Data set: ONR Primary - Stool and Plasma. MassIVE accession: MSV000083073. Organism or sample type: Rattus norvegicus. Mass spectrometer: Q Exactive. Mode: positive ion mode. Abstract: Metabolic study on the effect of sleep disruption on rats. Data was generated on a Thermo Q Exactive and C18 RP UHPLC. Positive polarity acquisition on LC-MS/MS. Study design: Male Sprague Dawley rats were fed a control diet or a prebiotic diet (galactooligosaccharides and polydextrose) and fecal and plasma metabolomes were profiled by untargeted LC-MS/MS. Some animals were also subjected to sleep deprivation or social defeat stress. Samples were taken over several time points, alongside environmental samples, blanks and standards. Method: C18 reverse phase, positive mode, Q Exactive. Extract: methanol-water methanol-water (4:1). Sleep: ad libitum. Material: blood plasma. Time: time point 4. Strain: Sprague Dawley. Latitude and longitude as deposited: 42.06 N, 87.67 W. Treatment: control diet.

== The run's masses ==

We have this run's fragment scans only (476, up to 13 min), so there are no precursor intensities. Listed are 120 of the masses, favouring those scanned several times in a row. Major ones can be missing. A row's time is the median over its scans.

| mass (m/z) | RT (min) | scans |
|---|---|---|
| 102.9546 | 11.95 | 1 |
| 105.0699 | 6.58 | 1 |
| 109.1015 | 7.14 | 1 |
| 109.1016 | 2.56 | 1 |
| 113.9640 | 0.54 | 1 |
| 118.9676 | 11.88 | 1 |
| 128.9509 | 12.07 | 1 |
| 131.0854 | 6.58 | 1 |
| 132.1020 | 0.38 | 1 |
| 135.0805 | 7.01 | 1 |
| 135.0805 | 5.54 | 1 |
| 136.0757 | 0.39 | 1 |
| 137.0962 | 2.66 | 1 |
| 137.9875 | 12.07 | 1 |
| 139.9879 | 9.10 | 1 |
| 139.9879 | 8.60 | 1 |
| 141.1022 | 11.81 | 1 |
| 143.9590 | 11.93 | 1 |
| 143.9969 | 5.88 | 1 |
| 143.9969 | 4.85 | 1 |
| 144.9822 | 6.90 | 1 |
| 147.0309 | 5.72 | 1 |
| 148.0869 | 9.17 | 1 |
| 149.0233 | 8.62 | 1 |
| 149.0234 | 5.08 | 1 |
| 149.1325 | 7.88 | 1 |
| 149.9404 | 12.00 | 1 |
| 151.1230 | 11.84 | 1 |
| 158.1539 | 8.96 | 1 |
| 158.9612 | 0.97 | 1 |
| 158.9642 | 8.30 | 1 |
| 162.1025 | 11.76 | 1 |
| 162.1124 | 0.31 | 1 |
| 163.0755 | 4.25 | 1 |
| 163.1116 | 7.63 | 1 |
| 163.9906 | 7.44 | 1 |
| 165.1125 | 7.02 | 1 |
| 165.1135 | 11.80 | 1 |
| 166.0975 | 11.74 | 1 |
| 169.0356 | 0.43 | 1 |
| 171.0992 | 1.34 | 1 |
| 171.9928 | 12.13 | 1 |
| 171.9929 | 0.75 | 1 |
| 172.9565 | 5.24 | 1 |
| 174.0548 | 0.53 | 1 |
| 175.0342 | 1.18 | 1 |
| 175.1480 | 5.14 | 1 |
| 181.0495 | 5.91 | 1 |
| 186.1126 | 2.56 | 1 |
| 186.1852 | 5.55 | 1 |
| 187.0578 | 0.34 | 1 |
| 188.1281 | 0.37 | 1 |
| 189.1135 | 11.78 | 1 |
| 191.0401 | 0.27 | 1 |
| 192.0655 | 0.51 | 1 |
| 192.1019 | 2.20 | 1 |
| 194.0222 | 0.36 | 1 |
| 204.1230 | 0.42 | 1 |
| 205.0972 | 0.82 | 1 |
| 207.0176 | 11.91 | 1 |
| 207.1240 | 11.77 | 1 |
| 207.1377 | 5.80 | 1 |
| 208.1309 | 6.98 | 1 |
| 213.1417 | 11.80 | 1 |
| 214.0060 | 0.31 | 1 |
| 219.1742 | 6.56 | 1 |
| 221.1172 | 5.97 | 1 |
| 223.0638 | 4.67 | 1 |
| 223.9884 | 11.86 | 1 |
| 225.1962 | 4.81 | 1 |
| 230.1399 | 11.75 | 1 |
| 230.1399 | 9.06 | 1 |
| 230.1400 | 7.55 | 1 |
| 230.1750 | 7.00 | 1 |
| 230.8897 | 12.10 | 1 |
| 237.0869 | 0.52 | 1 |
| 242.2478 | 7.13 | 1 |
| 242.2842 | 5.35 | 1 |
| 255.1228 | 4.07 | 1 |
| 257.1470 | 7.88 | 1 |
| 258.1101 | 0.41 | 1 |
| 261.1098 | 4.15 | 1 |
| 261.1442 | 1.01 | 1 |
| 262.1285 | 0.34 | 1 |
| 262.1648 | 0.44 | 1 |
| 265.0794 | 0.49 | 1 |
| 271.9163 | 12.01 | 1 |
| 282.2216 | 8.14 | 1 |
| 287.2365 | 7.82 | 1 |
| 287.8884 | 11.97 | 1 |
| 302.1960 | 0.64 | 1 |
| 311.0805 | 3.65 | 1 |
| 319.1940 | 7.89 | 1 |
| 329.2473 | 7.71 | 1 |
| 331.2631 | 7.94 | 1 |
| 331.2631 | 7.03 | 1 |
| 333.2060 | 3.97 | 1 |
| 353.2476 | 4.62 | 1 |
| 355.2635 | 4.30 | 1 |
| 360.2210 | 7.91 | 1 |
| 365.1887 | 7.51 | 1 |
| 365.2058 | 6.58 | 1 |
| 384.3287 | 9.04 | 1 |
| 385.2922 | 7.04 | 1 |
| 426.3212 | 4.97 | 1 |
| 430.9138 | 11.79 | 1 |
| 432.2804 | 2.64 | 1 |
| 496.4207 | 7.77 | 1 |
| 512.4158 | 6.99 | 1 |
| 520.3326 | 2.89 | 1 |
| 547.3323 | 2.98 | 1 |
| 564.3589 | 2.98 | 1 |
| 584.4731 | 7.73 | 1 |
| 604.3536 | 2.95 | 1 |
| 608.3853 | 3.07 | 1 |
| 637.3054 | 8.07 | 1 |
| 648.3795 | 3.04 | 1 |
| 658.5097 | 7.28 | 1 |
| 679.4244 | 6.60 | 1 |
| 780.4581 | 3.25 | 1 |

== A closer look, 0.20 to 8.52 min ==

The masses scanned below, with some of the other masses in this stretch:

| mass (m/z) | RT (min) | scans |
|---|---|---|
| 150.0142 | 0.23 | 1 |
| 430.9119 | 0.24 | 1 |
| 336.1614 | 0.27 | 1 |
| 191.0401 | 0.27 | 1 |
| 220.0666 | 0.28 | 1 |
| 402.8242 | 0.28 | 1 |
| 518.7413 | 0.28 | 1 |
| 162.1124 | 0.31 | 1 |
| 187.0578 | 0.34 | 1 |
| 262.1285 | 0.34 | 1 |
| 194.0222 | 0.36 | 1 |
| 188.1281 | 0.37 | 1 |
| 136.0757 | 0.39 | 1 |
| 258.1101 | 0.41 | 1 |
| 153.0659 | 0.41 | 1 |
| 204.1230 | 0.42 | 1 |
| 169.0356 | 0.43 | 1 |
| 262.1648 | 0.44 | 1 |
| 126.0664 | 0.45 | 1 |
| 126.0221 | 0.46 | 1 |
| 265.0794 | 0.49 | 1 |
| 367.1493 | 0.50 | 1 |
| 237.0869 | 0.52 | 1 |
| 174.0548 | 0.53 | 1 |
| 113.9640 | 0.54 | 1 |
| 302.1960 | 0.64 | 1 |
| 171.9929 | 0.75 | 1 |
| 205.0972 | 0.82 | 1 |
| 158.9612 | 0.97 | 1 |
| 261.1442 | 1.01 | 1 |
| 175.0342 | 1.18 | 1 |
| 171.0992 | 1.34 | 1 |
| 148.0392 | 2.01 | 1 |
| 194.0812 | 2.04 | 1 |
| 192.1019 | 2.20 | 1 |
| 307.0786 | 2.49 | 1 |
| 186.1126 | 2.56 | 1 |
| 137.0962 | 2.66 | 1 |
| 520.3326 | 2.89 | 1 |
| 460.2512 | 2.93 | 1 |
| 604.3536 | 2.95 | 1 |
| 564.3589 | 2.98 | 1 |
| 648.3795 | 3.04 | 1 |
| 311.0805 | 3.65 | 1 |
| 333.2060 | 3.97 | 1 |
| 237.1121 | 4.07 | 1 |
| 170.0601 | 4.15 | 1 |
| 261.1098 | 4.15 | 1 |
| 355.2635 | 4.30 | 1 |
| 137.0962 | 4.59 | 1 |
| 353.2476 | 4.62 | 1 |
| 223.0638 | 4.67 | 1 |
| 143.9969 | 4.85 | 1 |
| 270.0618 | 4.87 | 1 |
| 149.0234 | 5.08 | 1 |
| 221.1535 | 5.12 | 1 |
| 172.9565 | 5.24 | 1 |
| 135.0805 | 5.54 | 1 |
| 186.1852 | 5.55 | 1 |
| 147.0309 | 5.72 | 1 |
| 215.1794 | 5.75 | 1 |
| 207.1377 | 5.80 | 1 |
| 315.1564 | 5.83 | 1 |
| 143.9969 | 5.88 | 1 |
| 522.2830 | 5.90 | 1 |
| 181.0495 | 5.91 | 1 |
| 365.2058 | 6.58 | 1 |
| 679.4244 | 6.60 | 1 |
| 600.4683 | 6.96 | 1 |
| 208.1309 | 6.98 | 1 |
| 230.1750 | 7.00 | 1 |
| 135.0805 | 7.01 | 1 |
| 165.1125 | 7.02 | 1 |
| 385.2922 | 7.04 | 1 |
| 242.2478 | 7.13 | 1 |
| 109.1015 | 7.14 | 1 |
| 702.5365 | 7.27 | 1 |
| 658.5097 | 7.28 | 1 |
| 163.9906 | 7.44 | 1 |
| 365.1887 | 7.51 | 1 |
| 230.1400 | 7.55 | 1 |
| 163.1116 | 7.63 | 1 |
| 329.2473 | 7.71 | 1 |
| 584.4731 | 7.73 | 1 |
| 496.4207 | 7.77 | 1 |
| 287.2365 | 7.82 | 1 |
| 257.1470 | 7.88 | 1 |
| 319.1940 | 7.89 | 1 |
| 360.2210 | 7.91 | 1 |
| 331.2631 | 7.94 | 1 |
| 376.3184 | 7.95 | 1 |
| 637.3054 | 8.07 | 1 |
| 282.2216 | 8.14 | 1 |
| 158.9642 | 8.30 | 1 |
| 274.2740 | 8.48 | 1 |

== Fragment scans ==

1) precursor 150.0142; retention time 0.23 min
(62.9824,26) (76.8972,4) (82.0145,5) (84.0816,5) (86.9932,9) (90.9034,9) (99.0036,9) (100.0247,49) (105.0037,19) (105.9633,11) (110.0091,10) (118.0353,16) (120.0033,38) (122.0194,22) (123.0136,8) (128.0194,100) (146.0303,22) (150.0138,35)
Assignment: Likely magnesium adduct ion: MgC4H7O3Na+.

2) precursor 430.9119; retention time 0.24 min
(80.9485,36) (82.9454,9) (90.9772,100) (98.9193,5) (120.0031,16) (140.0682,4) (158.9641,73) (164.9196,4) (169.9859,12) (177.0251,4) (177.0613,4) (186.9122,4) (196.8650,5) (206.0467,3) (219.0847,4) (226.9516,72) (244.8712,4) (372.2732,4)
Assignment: Likely salt cluster ion.

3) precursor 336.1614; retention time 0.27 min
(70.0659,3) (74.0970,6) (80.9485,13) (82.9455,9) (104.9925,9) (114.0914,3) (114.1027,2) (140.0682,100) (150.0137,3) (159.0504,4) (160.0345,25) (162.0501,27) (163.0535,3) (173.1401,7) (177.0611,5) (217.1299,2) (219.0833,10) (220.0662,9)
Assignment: Low-mass fragments fit 74.0970 C4H12N+.

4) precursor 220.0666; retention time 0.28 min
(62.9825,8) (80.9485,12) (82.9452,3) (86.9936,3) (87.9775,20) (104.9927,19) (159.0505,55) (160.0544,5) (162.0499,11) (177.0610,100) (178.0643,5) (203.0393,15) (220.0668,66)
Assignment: Precursor loses NH3 to 203.0393, HNCO to 177.0610.

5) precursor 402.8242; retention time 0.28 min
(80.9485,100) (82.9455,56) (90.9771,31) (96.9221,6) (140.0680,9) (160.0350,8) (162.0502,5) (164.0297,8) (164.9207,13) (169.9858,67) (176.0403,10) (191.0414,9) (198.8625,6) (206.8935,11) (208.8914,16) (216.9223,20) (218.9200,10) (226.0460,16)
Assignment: Likely inorganic or metal-containing ion.

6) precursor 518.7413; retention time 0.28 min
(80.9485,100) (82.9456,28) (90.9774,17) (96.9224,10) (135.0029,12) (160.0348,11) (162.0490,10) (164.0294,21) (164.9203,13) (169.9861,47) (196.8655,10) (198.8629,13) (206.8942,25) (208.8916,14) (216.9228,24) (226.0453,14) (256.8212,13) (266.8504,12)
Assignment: Likely inorganic or metal-containing ion.

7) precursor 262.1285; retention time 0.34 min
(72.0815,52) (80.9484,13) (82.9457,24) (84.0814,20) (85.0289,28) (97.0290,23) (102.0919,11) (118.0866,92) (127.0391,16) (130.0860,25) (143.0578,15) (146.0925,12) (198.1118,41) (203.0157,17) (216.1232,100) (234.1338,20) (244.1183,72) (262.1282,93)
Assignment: Tentative composition C11H20NO6+. Likely class: Carboxylic acids and derivatives.
Peak assignments: 262.1282 C11H20NO6+ (precursor) | 244.1183 C11H18NO5+ loss of H2O | 234.1338 C10H20NO5+ loss of CO | 216.1232 C10H18NO4+ loss of CH2O2 | 130.0860 C6H12NO2+ | 127.0391 C6H7O3+ | 118.0866 C5H12NO2+ | 102.0919 C5H12NO+ | 97.0290 C5H5O2+ | 85.0289 C4H5O2+ | 84.0814 C5H10N+ | 72.0815 C4H10N+
Chance of each structure for C11H21NO7 [M+H-H2O]+: N-(1-Deoxy-1-fructosyl)valine, CC(C)C(NCC1(O)OC(CO)C(O)C1O)C(=O)O, p=0.18 | CC(C)C(NCC(=O)C(O)C(O)C(O)CO)C(=O)O, p=0.06 | other, p=0.76

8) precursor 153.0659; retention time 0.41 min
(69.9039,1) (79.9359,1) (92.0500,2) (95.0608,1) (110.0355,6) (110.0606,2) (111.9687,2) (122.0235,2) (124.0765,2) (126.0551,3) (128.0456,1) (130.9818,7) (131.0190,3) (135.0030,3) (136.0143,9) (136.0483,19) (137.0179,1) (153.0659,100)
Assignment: Tentative composition C7H9N2O2+.

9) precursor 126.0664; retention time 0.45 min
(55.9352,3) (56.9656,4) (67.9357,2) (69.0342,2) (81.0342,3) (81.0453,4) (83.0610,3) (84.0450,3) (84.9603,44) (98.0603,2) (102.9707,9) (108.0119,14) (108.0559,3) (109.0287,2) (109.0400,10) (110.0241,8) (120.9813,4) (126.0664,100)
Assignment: C5H8N3O+; most likely C5H7N3O as [M+H]+. No structure assigned.

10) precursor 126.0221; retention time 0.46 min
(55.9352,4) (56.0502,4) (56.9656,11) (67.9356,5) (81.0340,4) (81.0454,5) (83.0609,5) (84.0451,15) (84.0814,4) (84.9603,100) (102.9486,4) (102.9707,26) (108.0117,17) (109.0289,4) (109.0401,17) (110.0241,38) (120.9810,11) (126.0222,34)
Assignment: The ion is C2H8NO3S+. A better scan would help confirm this.

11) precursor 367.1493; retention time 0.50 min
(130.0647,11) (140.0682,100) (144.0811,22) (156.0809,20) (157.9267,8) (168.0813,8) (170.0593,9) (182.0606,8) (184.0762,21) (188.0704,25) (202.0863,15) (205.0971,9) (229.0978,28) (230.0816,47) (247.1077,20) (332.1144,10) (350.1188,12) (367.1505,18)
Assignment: The ion is C17H23N2O7+.
Peak assignments: 367.1505 C17H23N2O7+ (precursor) | 332.1144 C17H18NO6+ loss of H2O + NH3 | 247.1077 C13H15N2O3+ | 230.0816 C13H12NO3+ | 229.0978 C13H13N2O2+ | 205.0971 C11H13N2O2+ | 202.0863 C12H12NO2+ | 188.0704 C11H10NO2+ | 184.0762 C12H10NO+ | 182.0606 C12H8NO+ | 168.0813 C12H10N+ | 156.0809 C11H10N+ | 144.0811 C10H10N+ | 130.0647 C9H8N+

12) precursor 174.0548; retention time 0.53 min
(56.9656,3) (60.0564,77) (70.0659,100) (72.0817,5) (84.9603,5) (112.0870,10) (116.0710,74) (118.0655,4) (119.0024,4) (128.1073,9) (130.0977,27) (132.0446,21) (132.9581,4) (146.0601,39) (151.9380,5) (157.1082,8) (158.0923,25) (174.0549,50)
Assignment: Tentative composition C10H8NO2+. Possibly formed in the source.

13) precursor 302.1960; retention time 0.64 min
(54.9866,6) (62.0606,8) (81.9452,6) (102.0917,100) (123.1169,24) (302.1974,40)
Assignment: [M+H]+ of C15H27NO5, probably CC1(C)CC(OC(=O)CCC(=O)O)CC(C)(C)N1CCO.
Peak assignments: 302.1974 C15H28NO5+ (precursor) | 123.1169 C9H15+ | 102.0917 C5H12NO+ | 62.0606 C2H8NO+
Chance of each structure for C15H27NO5 [M+H]+: CC1(C)CC(OC(=O)CCC(=O)O)CC(C)(C)N1CCO, p=0.71 | other, p=0.29

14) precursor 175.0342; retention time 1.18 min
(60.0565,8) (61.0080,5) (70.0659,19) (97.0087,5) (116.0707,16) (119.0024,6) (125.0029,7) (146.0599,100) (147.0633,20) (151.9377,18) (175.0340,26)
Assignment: No confident match or formula.

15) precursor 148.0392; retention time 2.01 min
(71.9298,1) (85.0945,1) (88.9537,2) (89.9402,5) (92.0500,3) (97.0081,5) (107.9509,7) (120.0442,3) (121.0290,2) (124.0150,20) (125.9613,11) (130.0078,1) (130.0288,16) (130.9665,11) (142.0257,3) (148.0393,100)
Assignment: The ion is C8H6NO2+.

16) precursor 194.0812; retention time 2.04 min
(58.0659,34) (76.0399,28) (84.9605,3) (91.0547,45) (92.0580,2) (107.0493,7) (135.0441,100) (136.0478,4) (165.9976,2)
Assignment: [M+H]+ of C10H11NO3, probably Phenylacetylglycine, O=C(O)CNC(=O)Cc1ccccc1.
Peak assignments: 135.0441 C8H7O2+ loss of C2H5NO | 107.0493 C7H7O+ loss of C3H5NO2 | 91.0547 C7H7+ benzyl/tropylium | 76.0399 C2H6NO2+ | 58.0659 C3H8N+
Chance of each structure for C10H11NO3 [M+H]+: Phenylacetylglycine, O=C(O)CNC(=O)Cc1ccccc1, p=0.89 | other, p=0.11

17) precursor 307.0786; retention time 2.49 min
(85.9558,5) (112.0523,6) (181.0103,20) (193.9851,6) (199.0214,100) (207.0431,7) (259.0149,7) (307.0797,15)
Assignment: Tentatively P-cresol glucuronide, Cc1ccc(OC2OC(C(=O)O)C(O)C(O)C2O)cc1 or a related isomer (C13H16O7, [M+Na]+). Likely class: Organooxygen compounds.
Peak assignments: 307.0797 C13H16NaO7+ (precursor) | 199.0214 C6H8NaO6+ | 181.0103 C6H6NaO5+
Chance of each structure for C13H16O7 [M+Na]+: P-cresol glucuronide, Cc1ccc(OC2OC(C(=O)O)C(O)C(O)C2O)cc1, p=0.50 | 3,4,5-trihydroxy-6-(3-methylphenoxy)oxane-2-carboxylic acid, Cc1cccc(OC2OC(C(=O)O)C(O)C(O)C2O)c1 (in silico), p=0.03 | other, p=0.47

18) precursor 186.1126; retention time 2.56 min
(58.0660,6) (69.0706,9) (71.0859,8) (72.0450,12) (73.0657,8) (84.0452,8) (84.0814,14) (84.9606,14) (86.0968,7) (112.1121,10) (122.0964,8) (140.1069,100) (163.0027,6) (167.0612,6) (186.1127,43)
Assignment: C9H16NO3+; most likely C9H15NO3 as [M+H]+. No structure assigned. Likely class: Carboxylic acids and derivatives.
Peak assignments: 186.1127 C9H16NO3+ (precursor) | 140.1069 C8H14NO+ loss of CH2O2 | 122.0964 C8H12N+ loss of CH2O2 + H2O | 112.1121 C7H14N+ loss of C2H2O3 | 86.0968 C5H12N+ | 84.0814 C5H10N+ | 84.0452 C4H6NO+ | 73.0657 C4H9O+ | 72.0450 C3H6NO+ | 71.0859 C5H11+ | 69.0706 C5H9+ | 58.0660 C3H8N+

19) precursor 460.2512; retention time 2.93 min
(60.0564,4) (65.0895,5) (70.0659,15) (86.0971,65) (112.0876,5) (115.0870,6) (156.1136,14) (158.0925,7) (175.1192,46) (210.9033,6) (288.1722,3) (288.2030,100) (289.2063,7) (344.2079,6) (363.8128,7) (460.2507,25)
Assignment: C18H34N7O7+; most likely C18H33N7O7 as [M+H]+. No structure assigned. Likely class: Polypeptides.
Peak assignments: 460.2507 C18H34N7O7+ (precursor) | 288.2030 C12H26N5O3+ | 175.1192 C6H15N4O2+ | 158.0925 C6H12N3O2+ | 156.1136 C7H14N3O+ | 115.0870 C5H11N2O+ | 112.0876 C5H10N3+ | 86.0971 C5H12N+ | 70.0659 C4H8N+

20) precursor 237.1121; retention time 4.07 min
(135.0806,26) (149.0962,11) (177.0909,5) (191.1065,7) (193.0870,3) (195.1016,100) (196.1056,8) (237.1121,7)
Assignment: C13H17O4+; most likely C13H16O4 as [M+H]+. No structure assigned.
Peak assignments: 237.1121 C13H17O4+ (precursor) | 195.1016 C11H15O3+ loss of C2H2O | 191.1065 C12H15O2+ loss of CH2O2 | 177.0909 C11H13O2+ loss of C2H4O2 | 149.0962 C10H13O+ loss of C3H4O3 | 135.0806 C9H11O+

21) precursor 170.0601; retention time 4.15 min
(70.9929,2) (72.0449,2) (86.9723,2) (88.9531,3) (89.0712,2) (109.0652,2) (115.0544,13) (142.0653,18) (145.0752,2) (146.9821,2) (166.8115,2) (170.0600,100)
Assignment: Tentatively Indoleacrylic acid, O=C(O)C=Cc1c[nH]c2ccccc12 or a related isomer (C11H9NO2, [M+H-H2O]+).
Peak assignments: 170.0600 C11H8NO+ (precursor) | 142.0653 C10H8N+ loss of CO | 115.0544 C9H7+ loss of C2HNO
Chance of each structure for C11H9NO2 [M+H-H2O]+: Indoleacrylic acid, O=C(O)C=Cc1c[nH]c2ccccc12, p=0.38 | 3-amino-2-naphthoic acid, Nc1cc2ccccc2cc1C(=O)O, p=0.09 | other, p=0.53

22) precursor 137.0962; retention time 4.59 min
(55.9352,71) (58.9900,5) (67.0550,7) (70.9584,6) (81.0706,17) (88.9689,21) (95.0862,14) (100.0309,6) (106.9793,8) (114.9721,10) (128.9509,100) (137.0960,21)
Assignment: Tentative composition C9H13O+. Much of the strong signal is not assigned to this ion.

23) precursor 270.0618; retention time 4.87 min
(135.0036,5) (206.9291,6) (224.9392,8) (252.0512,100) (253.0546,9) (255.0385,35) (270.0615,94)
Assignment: Tentative composition C12H16NO2S2+.
Peak assignments: 270.0615 C12H16NO2S2+ (precursor) | 255.0385 C11H13NO2S2+• | 252.0512 C12H14NOS2+ loss of H2O

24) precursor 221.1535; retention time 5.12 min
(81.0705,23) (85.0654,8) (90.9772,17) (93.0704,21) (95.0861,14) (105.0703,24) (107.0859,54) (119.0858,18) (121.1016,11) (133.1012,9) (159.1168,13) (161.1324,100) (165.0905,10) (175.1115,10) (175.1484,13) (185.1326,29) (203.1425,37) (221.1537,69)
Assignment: C14H21O2+; most likely C14H20O2 as [M+H]+. No structure assigned.
Peak assignments: 221.1537 C14H21O2+ (precursor) | 185.1326 C14H17+ loss of 2 H2O | 175.1484 C13H19+ loss of CH2O2 | 175.1115 C12H15O+ loss of C2H6O | 165.0905 C10H13O2+ loss of C4H8 | 161.1324 C12H17+ loss of C2H4O2 | 159.1168 C12H15+ loss of C2H6O2 | 133.1012 C10H13+ loss of C4H8O2 | 121.1016 C9H13+ | 119.0858 C9H11+ | 107.0859 C8H11+ | 105.0703 C8H9+ | 95.0861 C7H11+ | 93.0704 C7H9+ | 85.0654 C5H9O+ | 81.0705 C6H9+

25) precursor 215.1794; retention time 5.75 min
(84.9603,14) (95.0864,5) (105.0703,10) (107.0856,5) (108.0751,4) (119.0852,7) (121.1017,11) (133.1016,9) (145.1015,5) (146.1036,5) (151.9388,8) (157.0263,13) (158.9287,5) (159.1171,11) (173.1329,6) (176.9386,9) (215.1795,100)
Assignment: Tentative composition C16H23+.
Peak assignments: 215.1795 C16H23+ (precursor) | 173.1329 C13H17+ loss of C3H6 | 159.1171 C12H15+ loss of C4H8 | 145.1015 C11H13+ loss of C5H10 | 133.1016 C10H13+ loss of C6H10 | 121.1017 C9H13+ loss of C7H10 | 119.0852 C9H11+ loss of C7H12 | 107.0856 C8H11+ | 105.0703 C8H9+ | 95.0864 C7H11+

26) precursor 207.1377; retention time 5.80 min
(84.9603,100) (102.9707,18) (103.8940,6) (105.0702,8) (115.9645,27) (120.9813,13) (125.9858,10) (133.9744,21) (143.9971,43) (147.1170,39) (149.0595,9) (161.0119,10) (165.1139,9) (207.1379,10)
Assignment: The ion is C13H19O2+. A better scan would help confirm this. Much of the strong signal is not assigned to this ion.

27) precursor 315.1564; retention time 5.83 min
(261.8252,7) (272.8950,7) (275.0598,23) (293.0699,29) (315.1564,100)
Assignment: Tentative composition C17H24NaO4+. This ion alone may not settle the call.

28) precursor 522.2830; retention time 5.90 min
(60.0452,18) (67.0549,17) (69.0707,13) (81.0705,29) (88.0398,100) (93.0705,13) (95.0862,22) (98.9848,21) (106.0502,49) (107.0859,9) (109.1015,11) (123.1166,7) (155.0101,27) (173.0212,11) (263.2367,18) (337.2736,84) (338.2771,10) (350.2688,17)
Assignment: A weak lead: LPS 18:2, C24H44NO9P, [M+H]+.
Peak assignments: 350.2688 C21H36NO3+ | 337.2736 C21H37O3+ | 263.2367 C18H31O+ | 173.0212 C3H10O6P+ | 155.0101 C3H8O5P+ | 123.1166 C9H15+ | 109.1015 C8H13+ | 107.0859 C8H11+ | 106.0502 C3H8NO3+ | 98.9848 H4O4P+ | 95.0862 C7H11+ | 93.0705 C7H9+ | 88.0398 C3H6NO2+ | 81.0705 C6H9+ | 69.0707 C5H9+ | 67.0549 C5H7+ | 60.0452 C2H6NO+

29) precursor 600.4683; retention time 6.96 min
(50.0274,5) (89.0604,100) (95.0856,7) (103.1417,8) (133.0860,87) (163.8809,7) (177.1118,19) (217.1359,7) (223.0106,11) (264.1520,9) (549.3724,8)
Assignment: [M+NH4]+ of C30H62O10; probably Polidocanol, CCCCCCCCCCCCOCCOCCOCCOCCOCCOCCOCCOCCOCCO or a near isomer. Likely class: Organooxygen compounds.
Peak assignments: 177.1118 C8H17O4+ | 133.0860 C6H13O3+ | 95.0856 C7H11+ | 89.0604 C4H9O2+

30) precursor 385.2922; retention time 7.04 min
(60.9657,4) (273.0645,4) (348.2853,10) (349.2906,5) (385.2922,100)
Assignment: The ion is C20H42NaO5+. This ion alone may not settle the call.

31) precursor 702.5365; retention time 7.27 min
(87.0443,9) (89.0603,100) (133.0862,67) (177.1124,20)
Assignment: Tentative composition C35H76NO12+.
Peak assignments: 177.1124 C8H17O4+ | 133.0862 C6H13O3+ | 89.0603 C4H9O2+ | 87.0443 C4H7O2+
Chance of each structure for C35H72O12 [M+NH4]+: CCCCCCCCCCCCCOCCOCCOCCOCCOCCOCCOCCOCCOCCOCCOCCO, p=0.41 | other, p=0.59

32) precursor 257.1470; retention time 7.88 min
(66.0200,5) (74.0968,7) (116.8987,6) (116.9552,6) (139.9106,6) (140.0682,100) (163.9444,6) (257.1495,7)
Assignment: Tentative composition C10H22N2NaO4+.
Peak assignments: 257.1495 C10H22N2NaO4+ (precursor) | 140.0682 C5H11NNaO2+ | 74.0968 C4H12N+

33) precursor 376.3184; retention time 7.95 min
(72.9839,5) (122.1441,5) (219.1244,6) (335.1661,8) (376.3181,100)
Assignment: The ion is C22H43NNaO2+. This ion alone may not settle the call.

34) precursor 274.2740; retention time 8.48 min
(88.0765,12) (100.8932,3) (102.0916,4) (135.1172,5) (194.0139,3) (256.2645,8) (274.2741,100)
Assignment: Tentatively Lauryldiethanolamine, CCCCCCCCCCCCN(CCO)CCO or a related isomer (C16H35NO2, [M+H]+).
Peak assignments: 274.2741 C16H36NO2+ (precursor) | 256.2645 C16H34NO+ loss of H2O | 135.1172 C10H15+ | 102.0916 C5H12NO+ | 88.0765 C4H10NO+

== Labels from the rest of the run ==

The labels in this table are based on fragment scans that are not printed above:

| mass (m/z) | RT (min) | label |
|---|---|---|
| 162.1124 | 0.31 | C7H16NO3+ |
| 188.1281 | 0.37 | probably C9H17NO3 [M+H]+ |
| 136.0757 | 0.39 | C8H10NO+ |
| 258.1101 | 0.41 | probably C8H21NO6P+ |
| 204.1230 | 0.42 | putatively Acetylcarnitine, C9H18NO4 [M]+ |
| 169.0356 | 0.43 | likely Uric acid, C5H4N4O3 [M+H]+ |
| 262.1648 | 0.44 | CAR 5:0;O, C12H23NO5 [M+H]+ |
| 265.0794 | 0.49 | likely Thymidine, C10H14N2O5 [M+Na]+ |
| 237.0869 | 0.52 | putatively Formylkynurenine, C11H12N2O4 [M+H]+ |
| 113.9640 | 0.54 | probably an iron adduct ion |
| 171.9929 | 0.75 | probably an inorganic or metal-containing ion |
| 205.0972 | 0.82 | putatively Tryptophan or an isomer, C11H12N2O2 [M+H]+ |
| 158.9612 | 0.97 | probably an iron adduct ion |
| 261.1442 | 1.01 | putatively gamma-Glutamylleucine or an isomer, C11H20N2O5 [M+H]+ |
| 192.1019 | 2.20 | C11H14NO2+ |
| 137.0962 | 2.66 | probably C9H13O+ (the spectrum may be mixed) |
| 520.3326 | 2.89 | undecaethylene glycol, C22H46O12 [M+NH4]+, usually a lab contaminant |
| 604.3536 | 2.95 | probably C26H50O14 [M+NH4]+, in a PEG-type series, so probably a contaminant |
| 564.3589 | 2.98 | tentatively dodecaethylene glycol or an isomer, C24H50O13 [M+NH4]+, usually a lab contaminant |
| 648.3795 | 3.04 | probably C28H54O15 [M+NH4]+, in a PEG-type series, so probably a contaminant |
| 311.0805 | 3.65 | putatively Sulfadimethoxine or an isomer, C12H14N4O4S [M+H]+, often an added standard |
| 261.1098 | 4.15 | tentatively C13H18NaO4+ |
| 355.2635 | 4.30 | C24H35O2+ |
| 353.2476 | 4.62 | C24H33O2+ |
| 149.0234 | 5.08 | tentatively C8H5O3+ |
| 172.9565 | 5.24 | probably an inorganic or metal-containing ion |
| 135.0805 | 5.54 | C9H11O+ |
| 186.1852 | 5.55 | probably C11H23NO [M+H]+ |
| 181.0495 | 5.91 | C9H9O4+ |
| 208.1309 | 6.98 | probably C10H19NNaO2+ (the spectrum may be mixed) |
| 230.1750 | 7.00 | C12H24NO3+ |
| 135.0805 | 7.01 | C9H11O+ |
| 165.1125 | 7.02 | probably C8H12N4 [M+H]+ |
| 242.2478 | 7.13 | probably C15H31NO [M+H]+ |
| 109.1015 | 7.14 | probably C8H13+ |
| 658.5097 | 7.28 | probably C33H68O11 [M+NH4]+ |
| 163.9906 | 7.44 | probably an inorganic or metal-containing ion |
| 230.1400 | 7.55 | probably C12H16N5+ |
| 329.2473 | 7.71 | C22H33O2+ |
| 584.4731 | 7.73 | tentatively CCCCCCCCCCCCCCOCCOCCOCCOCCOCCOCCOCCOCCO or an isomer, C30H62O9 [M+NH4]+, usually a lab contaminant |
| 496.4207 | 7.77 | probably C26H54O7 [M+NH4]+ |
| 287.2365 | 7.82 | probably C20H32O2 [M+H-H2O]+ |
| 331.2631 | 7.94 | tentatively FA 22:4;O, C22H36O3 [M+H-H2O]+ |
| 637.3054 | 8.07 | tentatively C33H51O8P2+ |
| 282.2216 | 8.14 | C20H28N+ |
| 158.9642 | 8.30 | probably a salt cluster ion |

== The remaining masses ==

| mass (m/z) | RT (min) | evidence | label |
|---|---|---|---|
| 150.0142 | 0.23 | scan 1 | probably a magnesium adduct ion |
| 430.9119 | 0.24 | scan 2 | probably a salt cluster ion |
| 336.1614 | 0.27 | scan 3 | no label |
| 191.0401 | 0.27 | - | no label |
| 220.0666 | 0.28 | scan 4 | no label |
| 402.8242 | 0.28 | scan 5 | probably an inorganic or metal-containing ion |
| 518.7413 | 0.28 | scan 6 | probably an inorganic or metal-containing ion |
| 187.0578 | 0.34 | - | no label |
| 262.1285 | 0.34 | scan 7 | tentatively C11H20NO6+ |
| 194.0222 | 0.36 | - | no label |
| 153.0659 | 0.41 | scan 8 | tentatively C7H9N2O2+ |
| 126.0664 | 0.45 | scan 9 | probably C5H7N3O [M+H]+ |
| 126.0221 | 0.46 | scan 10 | probably C2H8NO3S+ |
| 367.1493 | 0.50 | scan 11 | C17H23N2O7+ |
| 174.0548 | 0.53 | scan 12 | tentatively C10H8NO2+ |
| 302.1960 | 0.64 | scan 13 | likely CC1(C)CC(OC(=O)CCC(=O)O)CC(C)(C)N1CCO, C15H27NO5 [M+H]+, usually a lab contaminant |
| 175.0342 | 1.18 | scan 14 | no label |
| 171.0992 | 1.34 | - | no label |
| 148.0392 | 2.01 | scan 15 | probably C8H6NO2+ |
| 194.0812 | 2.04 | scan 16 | likely Phenylacetylglycine, C10H11NO3 [M+H]+ |
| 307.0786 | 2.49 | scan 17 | tentatively P-cresol glucuronide or an isomer, C13H16O7 [M+Na]+ |
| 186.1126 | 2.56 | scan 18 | probably C9H15NO3 [M+H]+ |
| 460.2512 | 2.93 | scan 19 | probably C18H33N7O7 [M+H]+ |
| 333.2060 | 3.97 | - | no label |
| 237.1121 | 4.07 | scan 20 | probably C13H16O4 [M+H]+ |
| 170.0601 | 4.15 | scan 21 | tentatively Indoleacrylic acid or an isomer, C11H9NO2 [M+H-H2O]+ |
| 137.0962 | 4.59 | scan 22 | tentatively C9H13O+ (the spectrum may be mixed) |
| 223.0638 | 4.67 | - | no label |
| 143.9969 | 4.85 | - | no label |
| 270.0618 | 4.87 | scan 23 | tentatively C12H16NO2S2+ |
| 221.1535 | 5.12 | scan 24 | probably C14H20O2 [M+H]+ |
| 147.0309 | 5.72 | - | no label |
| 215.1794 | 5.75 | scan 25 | tentatively C16H23+ |
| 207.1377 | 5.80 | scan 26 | probably C13H19O2+ (the spectrum may be mixed) |
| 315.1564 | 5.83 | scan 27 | tentatively C17H24NaO4+ |
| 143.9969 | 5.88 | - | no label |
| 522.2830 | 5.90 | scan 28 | tentatively LPS 18:2, C24H44NO9P [M+H]+ |
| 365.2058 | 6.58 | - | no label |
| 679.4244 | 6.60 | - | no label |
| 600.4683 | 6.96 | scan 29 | likely Polidocanol or an isomer, C30H62O10 [M+NH4]+, usually a lab contaminant |
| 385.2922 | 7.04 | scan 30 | probably C20H42NaO5+ |
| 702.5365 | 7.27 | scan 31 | tentatively C35H76NO12+ |
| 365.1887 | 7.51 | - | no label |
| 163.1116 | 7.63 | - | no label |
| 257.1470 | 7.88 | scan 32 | tentatively C10H22N2NaO4+ |
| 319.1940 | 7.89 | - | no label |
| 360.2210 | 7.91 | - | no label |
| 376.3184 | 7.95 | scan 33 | probably C22H43NNaO2+ |
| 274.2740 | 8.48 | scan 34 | tentatively Lauryldiethanolamine or an isomer, C16H35NO2 [M+H]+, usually a lab contaminant |